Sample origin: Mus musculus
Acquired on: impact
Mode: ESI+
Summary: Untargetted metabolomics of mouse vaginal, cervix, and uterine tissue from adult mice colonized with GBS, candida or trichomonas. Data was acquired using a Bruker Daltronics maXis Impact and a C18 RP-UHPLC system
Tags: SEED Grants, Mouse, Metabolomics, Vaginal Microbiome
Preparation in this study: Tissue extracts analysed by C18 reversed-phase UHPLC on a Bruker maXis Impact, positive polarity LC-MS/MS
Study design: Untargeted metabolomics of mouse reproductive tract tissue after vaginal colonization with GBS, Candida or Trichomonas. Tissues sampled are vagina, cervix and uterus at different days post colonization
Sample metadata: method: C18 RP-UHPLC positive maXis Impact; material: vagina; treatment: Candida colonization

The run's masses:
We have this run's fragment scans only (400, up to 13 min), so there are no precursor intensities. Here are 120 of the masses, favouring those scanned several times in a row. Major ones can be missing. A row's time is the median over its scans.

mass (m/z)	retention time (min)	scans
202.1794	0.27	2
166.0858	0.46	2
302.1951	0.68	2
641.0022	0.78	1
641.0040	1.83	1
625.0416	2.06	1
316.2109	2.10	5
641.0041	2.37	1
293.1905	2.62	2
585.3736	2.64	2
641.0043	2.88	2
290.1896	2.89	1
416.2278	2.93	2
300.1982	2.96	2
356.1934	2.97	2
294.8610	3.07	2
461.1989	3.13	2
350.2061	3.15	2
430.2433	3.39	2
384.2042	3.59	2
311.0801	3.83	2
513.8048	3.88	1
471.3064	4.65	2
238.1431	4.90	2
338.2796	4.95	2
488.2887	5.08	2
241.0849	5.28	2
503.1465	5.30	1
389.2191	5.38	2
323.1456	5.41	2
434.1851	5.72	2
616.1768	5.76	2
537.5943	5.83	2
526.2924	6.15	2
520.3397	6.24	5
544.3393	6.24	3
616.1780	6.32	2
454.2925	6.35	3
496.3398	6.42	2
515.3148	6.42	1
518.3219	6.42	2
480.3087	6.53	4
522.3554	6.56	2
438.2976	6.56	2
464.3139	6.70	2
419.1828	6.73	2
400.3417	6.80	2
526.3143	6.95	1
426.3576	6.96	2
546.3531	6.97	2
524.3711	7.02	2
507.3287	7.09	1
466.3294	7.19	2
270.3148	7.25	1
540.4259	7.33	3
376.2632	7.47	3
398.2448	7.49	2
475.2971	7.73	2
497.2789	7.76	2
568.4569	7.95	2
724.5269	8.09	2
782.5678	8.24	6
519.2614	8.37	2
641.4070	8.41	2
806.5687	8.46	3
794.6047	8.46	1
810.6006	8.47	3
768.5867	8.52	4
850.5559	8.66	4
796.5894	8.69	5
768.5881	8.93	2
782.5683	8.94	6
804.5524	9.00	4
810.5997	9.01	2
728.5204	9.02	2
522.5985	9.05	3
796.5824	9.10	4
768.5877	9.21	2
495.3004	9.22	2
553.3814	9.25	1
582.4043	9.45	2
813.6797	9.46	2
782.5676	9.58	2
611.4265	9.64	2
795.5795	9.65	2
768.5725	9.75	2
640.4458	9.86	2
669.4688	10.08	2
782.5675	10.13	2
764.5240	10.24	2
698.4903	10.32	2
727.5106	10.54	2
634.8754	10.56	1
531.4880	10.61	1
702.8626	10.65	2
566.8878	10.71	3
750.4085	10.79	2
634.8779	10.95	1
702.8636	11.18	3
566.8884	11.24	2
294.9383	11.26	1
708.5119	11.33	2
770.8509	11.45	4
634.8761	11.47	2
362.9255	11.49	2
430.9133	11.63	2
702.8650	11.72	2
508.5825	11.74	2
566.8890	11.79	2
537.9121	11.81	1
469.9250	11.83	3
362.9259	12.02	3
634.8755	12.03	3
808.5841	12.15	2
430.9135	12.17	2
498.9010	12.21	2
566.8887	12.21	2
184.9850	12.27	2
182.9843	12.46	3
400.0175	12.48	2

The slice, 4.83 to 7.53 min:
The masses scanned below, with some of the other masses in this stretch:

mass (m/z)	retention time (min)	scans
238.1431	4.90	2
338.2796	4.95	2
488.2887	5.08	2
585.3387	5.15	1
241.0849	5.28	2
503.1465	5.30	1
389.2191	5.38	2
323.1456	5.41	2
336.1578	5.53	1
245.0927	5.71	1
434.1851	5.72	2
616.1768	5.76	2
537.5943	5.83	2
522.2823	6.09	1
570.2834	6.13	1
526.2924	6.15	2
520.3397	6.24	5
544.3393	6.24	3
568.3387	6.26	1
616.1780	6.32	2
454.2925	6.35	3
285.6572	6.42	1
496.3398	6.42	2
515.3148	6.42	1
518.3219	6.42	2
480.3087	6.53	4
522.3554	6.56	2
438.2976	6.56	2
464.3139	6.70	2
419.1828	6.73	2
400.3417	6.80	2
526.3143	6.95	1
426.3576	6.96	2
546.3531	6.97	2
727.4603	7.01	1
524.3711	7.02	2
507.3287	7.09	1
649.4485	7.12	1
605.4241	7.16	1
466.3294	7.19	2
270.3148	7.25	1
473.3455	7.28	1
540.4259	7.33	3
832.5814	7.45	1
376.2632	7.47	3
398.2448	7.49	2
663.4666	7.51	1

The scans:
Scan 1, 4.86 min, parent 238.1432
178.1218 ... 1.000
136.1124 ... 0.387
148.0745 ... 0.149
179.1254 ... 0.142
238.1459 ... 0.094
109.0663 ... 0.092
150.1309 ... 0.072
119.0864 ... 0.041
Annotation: Ion C13H20NO3+, likely [M+H]+ of C13H19NO3; structure open.
Peaks:
  238.1459 precursor
  178.1218 C11H16NO+ (C2H4O2 lost)
  136.1124 C9H14N+
  119.0864 C9H11+

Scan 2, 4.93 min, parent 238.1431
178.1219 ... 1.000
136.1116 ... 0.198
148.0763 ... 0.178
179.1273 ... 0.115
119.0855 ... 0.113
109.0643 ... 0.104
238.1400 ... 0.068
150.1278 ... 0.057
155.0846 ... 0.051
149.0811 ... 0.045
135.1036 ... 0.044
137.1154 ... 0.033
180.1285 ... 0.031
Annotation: Ion C13H20NO3+, likely [M+H]+ of C13H19NO3; structure open.
Peaks:
  178.1219 C11H16NO+ (C2H4O2 lost)
  155.0846 C12H11+
  150.1278 C10H16N+ (C3H4O3 lost)
  148.0763 C9H10NO+ (C4H10O2 lost)
  136.1116 C9H14N+
  119.0855 C9H11+
  109.0643 C7H9O+

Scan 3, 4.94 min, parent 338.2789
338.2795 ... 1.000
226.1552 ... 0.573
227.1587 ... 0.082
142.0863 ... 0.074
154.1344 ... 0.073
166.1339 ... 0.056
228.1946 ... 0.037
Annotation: Ion formula probably C19H36N3O2+.
Peaks:
  338.2795 precursor
  228.1946 C13H26NO2+
  226.1552 C11H20N3O2+
  166.1339 C9H16N3+
  154.1344 C8H16N3+
  142.0863 C7H12NO2+

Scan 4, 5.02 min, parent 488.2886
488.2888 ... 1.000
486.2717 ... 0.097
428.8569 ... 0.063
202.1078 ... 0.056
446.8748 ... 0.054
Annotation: Ion formula probably C28H39N3NaO3+. This scan alone may not settle the call.

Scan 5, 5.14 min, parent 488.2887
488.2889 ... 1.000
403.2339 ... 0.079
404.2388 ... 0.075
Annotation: Ion formula probably C28H39N3NaO3+. This scan alone may not settle the call.
Peaks:
  488.2889 precursor
  403.2339 C24H32N2NaO2+ (C4H7NO lost)

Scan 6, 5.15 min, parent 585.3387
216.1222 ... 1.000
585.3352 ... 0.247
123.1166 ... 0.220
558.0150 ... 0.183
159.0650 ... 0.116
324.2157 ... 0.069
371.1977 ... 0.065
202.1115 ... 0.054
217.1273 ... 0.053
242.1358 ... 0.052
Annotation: Ion formula probably C29H49N2O10+.
Peaks:
  585.3352 precursor
  324.2157 C18H30NO4+
  216.1222 C10H18NO4+
  159.0650 C7H11O4+
  123.1166 C9H15+

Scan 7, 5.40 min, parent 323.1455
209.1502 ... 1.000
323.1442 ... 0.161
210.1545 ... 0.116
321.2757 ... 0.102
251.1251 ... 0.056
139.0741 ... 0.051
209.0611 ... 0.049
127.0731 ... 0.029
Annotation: Ion formula probably C15H24NaO6+. This scan alone may not settle the call.
Peaks:
  323.1442 precursor
  251.1251 C12H20NaO4+ (C3H4O2 lost)
  209.1502 C11H22NaO2+

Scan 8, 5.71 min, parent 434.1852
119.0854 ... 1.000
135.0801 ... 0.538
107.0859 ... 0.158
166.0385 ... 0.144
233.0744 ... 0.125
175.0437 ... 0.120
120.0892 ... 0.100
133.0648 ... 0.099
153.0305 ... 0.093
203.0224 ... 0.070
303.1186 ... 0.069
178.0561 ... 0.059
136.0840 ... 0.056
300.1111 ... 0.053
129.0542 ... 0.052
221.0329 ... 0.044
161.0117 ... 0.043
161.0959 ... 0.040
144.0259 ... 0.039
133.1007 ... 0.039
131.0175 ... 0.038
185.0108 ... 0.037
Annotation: Low-mass fragments fit 119.0854 C9H11+, 107.0859 C8H11+.

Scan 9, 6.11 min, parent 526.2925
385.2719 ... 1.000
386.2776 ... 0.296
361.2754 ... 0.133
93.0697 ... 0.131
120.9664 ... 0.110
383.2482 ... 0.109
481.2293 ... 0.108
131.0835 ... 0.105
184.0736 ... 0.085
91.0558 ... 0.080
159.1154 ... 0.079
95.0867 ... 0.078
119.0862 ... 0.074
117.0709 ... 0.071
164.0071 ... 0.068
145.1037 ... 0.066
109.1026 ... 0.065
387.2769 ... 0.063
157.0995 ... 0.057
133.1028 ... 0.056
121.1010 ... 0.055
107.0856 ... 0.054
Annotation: Ion formula probably C27H45NO7P+. This scan alone may not settle the call.

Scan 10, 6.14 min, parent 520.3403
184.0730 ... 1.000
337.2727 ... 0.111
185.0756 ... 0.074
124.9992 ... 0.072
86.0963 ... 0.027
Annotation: Likely the lipid LPC 18:2 (C26H50NO7P, [M+H]+).
Peaks:
  337.2727 C21H37O3+
  184.0730 C5H15NO4P+
  124.9992 C2H6O4P+

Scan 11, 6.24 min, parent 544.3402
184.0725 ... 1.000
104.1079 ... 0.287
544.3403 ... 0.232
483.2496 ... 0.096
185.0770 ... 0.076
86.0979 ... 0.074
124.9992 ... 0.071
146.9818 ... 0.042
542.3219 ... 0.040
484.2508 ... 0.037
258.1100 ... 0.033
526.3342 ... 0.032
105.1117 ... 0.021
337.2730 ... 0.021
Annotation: Likely the lipid LPC 20:4 (C28H50NO7P, [M+H]+).
Peaks:
  544.3403 precursor
  184.0725 C5H15NO4P+
  124.9992 C2H6O4P+
  104.1079 C5H14NO+

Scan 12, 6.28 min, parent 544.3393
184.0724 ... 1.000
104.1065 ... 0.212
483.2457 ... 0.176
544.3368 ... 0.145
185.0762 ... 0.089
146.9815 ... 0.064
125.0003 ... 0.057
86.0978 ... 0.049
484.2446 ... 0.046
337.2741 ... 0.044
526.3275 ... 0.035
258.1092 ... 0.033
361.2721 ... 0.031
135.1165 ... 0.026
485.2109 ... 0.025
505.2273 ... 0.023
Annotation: Likely the lipid LPC 20:4 (C28H50NO7P, [M+H]+).
Peaks:
  544.3368 precursor
  337.2741 C21H37O3+
  184.0724 C5H15NO4P+
  125.0003 C2H6O4P+
  104.1065 C5H14NO+

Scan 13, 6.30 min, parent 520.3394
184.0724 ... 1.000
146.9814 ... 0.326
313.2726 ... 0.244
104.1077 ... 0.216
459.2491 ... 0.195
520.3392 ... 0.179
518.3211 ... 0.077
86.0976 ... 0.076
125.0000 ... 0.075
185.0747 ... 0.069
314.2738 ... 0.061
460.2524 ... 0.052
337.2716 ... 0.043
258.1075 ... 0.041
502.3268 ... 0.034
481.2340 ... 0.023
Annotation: A weak lead: LPC 18:2, C26H50NO7P, [M+H]+.
Peaks:
  520.3392 precursor
  337.2716 C21H37O3+
  313.2726 C19H37O3+
  184.0724 C5H15NO4P+
  125.0000 C2H6O4P+
  104.1077 C5H14NO+

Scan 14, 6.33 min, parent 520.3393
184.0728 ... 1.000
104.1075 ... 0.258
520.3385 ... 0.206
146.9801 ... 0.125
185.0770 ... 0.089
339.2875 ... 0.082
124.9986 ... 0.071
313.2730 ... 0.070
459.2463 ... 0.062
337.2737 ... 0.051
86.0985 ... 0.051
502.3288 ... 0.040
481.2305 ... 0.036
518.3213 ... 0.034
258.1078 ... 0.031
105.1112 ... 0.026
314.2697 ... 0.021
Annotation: A weak lead: LPC 18:2, C26H50NO7P, [M+H]+.
Peaks:
  520.3385 precursor
  502.3288 C26H49NO6P+ (H2O lost)
  339.2875 C21H39O3+
  337.2737 C21H37O3+
  313.2730 C19H37O3+
  184.0728 C5H15NO4P+
  104.1075 C5H14NO+

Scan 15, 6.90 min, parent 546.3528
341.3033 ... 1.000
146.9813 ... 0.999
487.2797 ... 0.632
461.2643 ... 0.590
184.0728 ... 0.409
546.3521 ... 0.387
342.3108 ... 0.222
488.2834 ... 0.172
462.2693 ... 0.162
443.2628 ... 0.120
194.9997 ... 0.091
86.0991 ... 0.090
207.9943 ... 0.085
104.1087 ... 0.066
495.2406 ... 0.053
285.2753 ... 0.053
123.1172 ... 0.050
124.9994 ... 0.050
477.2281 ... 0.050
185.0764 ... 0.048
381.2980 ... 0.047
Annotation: Likely the lipid LPC 18:0 (C26H54NO7P, [M+Na]+).
Peaks:
  546.3521 precursor
  487.2797 C23H45NaO7P+ (C3H9N lost)
  461.2643 C21H43NaO7P+ (C5H11N lost)
  341.3033 C21H41O3+
  146.9813 C2H5NaO4P+
  123.1172 C9H15+

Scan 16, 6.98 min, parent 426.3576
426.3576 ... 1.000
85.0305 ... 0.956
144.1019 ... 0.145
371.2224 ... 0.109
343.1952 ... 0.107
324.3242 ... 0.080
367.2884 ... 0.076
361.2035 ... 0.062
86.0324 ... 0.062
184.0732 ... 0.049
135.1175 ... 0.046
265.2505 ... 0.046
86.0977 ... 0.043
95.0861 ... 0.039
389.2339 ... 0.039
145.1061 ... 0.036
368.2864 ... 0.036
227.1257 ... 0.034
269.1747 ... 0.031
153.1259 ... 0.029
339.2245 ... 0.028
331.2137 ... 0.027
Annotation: Ion formula C25H48NO4+; adduct and structure open. This scan alone may not settle the call. Some main peaks are unassigned, so the spectrum may be mixed.

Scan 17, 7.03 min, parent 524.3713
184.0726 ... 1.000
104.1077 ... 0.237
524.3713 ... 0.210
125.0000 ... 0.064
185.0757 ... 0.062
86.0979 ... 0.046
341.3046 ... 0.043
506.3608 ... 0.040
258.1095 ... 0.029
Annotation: Appears at about the same time as scan 15, and together they fit one molecule, C26H54NO7P, as [M+Na]+ there and [M+H]+ here. Fragments are those of a lysophosphatidylcholine. Mass fits LPC 18:0, C26H54NO7P, as [M+H]+. The spectrum gives chain length, not branching or attachment site.
Peaks:
  524.3713 precursor
  341.3046 C21H41O3+
  184.0726 C5H15NO4P+
  125.0000 C2H6O4P+
  104.1077 C5H14NO+

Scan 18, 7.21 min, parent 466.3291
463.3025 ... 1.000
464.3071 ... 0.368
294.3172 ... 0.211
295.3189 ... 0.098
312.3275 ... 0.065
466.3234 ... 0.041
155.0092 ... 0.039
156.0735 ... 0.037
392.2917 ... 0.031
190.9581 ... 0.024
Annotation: Ion formula C23H49NO6P+; adduct and structure open. This scan alone may not settle the call.

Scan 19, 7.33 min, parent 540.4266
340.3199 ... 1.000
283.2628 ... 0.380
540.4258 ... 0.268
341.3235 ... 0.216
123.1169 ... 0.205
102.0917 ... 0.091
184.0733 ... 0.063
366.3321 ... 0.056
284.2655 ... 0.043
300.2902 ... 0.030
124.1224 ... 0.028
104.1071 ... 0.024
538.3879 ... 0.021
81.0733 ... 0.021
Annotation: Ion C31H58NO6+, likely [M+H]+ of C31H57NO6; structure open. Class: Fatty Acyls.
Ranked candidates for C31H57NO6 [M+H]+:
  CCCCCCCCCCCCCCCC(=O)OCCN1C(C)(C)CC(OC(=O)CCC(=O)O)CC1(C)C (in silico): 0.23
  not listed: 0.77
Peaks:
  540.4258 precursor
  340.3199 C21H42NO2+
  283.2628 C18H35O2+
  123.1169 C9H15+
  102.0917 C5H12NO+

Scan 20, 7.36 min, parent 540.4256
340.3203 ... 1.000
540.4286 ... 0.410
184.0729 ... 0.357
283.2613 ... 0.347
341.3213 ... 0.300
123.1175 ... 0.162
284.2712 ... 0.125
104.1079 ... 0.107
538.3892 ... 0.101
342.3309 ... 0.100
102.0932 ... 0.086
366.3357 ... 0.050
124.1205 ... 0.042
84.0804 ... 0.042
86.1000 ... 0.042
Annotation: Low-mass fragments fit 123.1175 C9H15+, 104.1079 C5H14NO+.

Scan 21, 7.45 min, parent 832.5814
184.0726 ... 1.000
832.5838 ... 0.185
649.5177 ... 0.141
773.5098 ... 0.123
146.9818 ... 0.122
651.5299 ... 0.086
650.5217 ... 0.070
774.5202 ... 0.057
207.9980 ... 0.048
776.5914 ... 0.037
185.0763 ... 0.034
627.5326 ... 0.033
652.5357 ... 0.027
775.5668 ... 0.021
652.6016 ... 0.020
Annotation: Ion formula probably C46H84NNaO8P+. Class: Glycerophospholipids.
Peaks:
  832.5838 precursor
  773.5098 C43H75NaO8P+ (C3H9N lost)
  207.9980 C3H8NNaO6P+
  146.9818 C2H5NaO4P+

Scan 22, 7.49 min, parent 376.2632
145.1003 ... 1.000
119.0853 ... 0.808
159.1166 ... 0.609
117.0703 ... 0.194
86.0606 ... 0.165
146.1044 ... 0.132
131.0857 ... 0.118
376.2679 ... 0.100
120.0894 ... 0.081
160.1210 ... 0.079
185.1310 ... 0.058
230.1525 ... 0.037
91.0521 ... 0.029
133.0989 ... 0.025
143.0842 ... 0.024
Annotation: Ion C26H34NO+, likely [M+H]+ of C26H33NO; structure open.
Peaks:
  376.2679 precursor
  159.1166 C12H15+
  145.1003 C11H13+
  131.0857 C10H11+
  119.0853 C9H11+
  117.0703 C9H9+
  86.0606 C4H8NO+

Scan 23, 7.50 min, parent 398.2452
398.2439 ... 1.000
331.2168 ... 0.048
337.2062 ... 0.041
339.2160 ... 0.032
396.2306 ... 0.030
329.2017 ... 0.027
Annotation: Elutes with scan 22, and the two masses fit one molecule, C26H33NO, as [M+H]+ there and [M+Na]+ here. So this ion is probably C26H33NNaO+.

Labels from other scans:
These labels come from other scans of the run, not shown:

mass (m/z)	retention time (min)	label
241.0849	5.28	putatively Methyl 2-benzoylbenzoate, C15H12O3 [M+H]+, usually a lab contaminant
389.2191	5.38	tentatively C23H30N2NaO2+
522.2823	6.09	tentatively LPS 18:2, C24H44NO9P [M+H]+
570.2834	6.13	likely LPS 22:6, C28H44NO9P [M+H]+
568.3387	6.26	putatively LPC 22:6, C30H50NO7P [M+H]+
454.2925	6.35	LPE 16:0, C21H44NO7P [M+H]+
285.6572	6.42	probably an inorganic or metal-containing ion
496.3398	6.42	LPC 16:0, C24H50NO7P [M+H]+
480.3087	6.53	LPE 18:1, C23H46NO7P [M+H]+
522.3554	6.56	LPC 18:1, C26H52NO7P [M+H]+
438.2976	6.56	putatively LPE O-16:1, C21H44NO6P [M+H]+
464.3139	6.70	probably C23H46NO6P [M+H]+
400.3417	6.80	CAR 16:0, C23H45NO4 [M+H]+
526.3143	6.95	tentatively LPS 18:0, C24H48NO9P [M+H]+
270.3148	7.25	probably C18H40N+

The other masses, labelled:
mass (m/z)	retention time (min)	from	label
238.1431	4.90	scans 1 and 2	probably C13H19NO3 [M+H]+
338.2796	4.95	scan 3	tentatively C19H36N3O2+
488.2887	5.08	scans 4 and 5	tentatively C28H39N3NaO3+
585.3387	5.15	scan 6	tentatively C29H49N2O10+
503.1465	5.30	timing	probably [2M+Na]+ of the molecule that gives 241.0849 (putatively Methyl 2-benzoylbenzoate), usually a lab contaminant
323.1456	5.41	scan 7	tentatively C15H24NaO6+
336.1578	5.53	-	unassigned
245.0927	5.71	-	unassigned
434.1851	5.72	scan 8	unassigned
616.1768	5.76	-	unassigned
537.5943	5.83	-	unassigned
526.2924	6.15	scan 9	tentatively C27H45NO7P+
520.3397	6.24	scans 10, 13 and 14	likely LPC 18:2, C26H50NO7P [M+H]+
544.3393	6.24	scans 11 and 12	likely LPC 20:4, C28H50NO7P [M+H]+
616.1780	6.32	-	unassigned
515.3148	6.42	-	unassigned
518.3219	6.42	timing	probably [M+Na]+ of the molecule that gives 496.3398 (LPC 16:0)
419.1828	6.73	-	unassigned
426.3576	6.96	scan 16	probably C25H48NO4+ (the spectrum may be mixed)
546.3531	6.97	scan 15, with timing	probably [M+Na]+ of the molecule that gives 524.3711 (LPC 18:0)
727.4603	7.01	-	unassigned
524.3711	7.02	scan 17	LPC 18:0, C26H54NO7P [M+H]+
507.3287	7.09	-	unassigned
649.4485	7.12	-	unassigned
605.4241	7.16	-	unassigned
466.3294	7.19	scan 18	probably C23H49NO6P+
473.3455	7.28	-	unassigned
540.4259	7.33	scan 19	probably C31H57NO6 [M+H]+
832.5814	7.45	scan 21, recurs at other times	tentatively C46H84NNaO8P+ (perhaps background, or a peak's tail)
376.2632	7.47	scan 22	probably C26H33NO [M+H]+
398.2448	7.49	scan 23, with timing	probably [M+Na]+ of the molecule that gives 376.2632 (C26H33NO)
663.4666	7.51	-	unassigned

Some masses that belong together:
- At 5.28 min, 2 masses probably come from one molecule, putatively Methyl 2-benzoylbenzoate (C15H12O3), usually a lab contaminant: 241.0849 [M+H]+ and 503.1465 [2M+Na]+.
- At 6.42 min, 2 masses probably come from one molecule, LPC 16:0 (C24H50NO7P): 496.3398 [M+H]+ and 518.3219 [M+Na]+.
- At 7.02 min, 2 masses probably come from one molecule, LPC 18:0 (C26H54NO7P): 524.3711 [M+H]+ and 546.3531 [M+Na]+.
- At 7.47 min, 2 masses probably come from one molecule, C26H33NO: 376.2632 [M+H]+ and 398.2448 [M+Na]+.